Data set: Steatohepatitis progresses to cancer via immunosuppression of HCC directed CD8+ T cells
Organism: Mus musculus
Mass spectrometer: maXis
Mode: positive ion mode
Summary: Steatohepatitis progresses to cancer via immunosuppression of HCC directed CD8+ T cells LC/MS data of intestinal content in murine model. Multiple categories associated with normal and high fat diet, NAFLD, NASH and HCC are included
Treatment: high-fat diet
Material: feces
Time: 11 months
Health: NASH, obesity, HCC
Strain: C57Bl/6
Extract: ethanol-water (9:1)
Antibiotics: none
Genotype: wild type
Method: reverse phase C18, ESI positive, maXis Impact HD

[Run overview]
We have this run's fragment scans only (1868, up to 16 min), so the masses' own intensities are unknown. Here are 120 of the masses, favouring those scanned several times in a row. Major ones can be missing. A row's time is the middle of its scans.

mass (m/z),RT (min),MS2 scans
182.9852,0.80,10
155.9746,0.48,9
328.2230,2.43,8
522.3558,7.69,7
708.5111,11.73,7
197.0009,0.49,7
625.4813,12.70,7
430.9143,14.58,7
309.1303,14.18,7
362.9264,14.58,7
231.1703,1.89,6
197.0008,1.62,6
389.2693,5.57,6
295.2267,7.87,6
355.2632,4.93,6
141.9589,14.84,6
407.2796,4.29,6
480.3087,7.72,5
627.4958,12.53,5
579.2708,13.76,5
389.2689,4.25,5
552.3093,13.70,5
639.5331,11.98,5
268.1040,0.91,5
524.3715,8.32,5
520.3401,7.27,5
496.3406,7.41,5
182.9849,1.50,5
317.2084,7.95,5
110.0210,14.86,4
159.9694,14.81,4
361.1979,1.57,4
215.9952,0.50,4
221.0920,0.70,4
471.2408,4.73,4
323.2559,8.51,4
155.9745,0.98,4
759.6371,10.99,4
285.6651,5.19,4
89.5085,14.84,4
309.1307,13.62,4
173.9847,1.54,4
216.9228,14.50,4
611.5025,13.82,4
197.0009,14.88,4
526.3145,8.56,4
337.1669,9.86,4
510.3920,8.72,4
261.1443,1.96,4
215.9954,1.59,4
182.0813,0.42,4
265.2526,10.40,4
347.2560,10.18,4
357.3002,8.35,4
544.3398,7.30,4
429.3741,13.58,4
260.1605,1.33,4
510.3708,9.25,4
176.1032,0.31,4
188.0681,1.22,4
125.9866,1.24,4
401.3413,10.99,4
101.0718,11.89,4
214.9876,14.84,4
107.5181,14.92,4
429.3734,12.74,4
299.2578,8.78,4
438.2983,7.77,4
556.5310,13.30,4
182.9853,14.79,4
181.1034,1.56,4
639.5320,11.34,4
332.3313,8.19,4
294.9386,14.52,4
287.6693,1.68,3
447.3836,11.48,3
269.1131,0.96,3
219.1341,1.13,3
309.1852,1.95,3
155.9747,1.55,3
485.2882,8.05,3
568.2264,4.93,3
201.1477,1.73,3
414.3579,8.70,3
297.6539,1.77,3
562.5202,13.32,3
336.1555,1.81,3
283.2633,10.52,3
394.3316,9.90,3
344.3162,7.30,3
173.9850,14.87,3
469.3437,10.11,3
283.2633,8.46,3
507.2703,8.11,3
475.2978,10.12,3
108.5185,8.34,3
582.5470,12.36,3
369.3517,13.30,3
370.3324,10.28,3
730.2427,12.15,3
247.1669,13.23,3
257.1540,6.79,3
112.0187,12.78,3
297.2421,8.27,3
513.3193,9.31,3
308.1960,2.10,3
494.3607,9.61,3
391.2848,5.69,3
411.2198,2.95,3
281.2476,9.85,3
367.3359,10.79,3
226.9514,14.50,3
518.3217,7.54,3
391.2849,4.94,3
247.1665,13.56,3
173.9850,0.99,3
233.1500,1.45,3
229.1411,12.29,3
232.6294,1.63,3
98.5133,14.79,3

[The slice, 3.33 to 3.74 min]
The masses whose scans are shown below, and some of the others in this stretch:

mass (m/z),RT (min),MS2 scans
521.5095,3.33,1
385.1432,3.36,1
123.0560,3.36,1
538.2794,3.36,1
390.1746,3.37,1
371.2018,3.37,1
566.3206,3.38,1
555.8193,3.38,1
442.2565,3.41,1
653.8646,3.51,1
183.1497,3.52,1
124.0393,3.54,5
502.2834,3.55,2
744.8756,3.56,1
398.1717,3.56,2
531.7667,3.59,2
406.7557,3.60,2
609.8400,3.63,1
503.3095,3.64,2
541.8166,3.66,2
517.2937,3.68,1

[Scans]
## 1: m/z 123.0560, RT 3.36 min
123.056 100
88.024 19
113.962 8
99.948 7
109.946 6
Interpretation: Likely formula C6H6N2O ([M+H]+, ion C6H7N2O+).

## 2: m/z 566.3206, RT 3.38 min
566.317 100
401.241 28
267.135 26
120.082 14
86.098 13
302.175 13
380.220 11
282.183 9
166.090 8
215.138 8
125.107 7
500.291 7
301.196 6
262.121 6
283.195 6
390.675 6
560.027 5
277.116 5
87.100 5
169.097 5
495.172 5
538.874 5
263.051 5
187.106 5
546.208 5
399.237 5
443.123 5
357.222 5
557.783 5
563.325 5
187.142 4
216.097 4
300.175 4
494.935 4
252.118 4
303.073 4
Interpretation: Ranked ion formulas (unconfirmed): C25H49N3O9P+ 0.19. By mass alone: 125.107 C7H13N2+, 120.082 C8H10N+.

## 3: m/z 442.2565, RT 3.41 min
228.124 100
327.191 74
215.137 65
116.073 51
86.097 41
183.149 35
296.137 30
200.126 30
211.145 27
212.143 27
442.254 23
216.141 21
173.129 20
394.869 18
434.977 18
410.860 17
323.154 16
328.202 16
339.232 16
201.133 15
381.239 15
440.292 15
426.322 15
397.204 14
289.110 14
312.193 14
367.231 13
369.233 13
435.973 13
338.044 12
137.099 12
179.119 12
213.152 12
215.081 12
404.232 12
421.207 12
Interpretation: Tentative composition C21H36N3O7+. A better scan would help confirm this.

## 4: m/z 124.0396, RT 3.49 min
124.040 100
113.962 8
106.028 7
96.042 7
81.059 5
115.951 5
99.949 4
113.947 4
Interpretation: Tentative composition C6H6NO2+.

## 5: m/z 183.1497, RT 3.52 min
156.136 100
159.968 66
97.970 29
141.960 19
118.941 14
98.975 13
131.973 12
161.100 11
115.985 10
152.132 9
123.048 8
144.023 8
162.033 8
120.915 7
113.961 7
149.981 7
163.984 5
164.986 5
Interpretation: The ion is C10H19N2O+. A better scan would help confirm this. Some main peaks are unassigned, so the spectrum may be mixed.

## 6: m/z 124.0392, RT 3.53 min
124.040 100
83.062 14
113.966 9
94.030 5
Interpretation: Tentative composition C6H6NO2+.

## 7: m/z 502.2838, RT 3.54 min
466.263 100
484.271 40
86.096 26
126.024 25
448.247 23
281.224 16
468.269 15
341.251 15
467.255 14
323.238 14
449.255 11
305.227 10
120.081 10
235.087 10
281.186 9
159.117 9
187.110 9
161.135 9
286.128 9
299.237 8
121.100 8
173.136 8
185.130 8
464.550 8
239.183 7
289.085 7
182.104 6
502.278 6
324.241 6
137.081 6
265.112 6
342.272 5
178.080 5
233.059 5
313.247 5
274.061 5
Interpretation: Tentative composition C25H44NO7S+. A better scan would help confirm this. Estimated probability 0.89.
Peak formulas, by exact mass:
  86.096 C5H12N+
  120.081 C8H10N+
  137.081 C5H13O4+
  159.117 C12H15+
  173.136 C10H21S+
  182.104 C6H16NO5+
  239.183 C15H27S+
  265.112 C11H21O5S+
  299.237 C21H31O+
  305.227 C23H29+
  323.238 C23H31O+
  341.251 C20H37O2S+
  466.263 C25H40NO5S+ (2 H2O lost)
Ranked candidates for C25H43NO7S [M+H]+:
  CC(CC(=O)NCCS(=O)(=O)O)C1CCC2C3C(O)CC4CC(O)CCC4(C)C3CC(O)C12C (16%)
  CC12CCC(O)CC1CC(O)C1C2CC(O)C2(C)C(CCCC(=O)NCCS(=O)(=O)O)CCC12 (5%)
  none of these (79%)

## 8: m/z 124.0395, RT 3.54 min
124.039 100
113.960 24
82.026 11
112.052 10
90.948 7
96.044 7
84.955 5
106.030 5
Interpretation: Likely formula C6H5NO2 ([M+H]+, ion C6H6NO2+).

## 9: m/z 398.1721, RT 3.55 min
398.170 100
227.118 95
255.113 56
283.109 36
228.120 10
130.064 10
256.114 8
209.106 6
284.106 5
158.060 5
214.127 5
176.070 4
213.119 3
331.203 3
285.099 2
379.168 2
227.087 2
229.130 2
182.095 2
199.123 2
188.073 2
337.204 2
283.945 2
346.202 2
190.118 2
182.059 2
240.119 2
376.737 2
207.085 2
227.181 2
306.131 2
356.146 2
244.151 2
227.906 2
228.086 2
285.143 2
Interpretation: Likely formula C21H23N3O5 ([M+H]+, ion C21H24N3O5+). Estimated probability 0.82.
Peak formulas, by exact mass:
  158.060 C10H8NO+
  227.118 C14H15N2O+
  283.109 C16H15N2O3+
  398.170 C21H24N3O5+ (precursor)
Ranked candidates for C21H23N3O5 [M+H]+:
  O=C(Cc1c[nH]c2ccccc12)C(=O)N1CCCC1C(=O)N1CCCC1C(=O)O (in silico) (21%)
  none of these (79%)

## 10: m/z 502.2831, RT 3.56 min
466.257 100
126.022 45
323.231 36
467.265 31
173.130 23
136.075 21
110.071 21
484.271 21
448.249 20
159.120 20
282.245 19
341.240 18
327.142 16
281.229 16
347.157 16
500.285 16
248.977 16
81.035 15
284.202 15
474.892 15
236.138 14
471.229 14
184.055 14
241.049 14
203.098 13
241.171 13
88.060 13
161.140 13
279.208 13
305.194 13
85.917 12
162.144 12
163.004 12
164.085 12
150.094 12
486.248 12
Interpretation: Tentative composition C25H44NO7S+. A better scan would help confirm this.

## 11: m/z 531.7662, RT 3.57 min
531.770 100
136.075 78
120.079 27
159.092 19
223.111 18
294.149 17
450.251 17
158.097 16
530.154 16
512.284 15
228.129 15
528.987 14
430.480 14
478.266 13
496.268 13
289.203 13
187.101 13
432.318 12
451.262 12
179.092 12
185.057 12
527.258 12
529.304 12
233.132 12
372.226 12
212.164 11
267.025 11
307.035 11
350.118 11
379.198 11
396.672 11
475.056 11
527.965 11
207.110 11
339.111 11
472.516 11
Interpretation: By mass alone: 159.092 C10H11N2+, 158.097 C11H12N+.

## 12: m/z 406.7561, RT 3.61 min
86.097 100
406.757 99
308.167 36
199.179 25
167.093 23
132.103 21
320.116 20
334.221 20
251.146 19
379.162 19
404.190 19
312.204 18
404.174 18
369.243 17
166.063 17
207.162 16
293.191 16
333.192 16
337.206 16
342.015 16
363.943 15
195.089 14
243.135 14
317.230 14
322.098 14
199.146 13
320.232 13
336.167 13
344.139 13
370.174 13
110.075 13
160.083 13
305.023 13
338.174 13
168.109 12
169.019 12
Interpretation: By mass alone: 167.093 C7H11N4O+, 132.103 C6H14NO2+, 86.097 C5H12N+.

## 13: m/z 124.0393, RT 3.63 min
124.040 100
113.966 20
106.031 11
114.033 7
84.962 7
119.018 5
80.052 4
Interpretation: The ion is C6H6NO2+. A better scan would help confirm this.

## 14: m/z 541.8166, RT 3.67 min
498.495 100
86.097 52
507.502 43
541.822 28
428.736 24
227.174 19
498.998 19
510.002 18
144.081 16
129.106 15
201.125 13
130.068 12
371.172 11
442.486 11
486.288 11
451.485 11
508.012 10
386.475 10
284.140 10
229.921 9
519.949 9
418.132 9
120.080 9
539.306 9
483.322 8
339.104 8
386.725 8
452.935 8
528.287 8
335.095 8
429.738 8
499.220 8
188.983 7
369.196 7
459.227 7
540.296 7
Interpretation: By mass alone: 144.081 C10H10N+, 86.097 C5H12N+.

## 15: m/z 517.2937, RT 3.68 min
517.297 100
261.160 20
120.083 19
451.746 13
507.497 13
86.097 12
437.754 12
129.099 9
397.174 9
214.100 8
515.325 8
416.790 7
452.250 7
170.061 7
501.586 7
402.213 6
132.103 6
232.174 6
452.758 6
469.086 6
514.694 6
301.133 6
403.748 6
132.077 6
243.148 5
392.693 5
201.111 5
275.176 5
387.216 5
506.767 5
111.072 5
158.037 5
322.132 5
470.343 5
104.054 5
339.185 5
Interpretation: By mass alone: 132.103 C6H14NO2+, 86.097 C5H12N+.

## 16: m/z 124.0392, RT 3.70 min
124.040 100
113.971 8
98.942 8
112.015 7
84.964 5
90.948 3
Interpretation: Tentative composition C6H6NO2+.

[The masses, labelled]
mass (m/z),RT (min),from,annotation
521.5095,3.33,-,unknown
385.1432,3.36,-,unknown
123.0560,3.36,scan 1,probably C6H6N2O [M+H]+
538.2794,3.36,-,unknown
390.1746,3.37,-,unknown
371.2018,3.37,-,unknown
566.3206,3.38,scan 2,unknown
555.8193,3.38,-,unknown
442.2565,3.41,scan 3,tentatively C21H36N3O7+
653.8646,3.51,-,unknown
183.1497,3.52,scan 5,probably C10H19N2O+ (the spectrum may be mixed)
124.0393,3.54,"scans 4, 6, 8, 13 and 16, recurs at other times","probably C6H5NO2 [M+H]+ (perhaps background, or a peak's tail)"
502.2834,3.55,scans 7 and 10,tentatively C25H44NO7S+
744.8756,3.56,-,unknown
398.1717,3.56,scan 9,probably C21H23N3O5 [M+H]+
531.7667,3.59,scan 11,unknown
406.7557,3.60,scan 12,unknown
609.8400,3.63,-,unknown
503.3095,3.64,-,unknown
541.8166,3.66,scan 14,unknown
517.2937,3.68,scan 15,unknown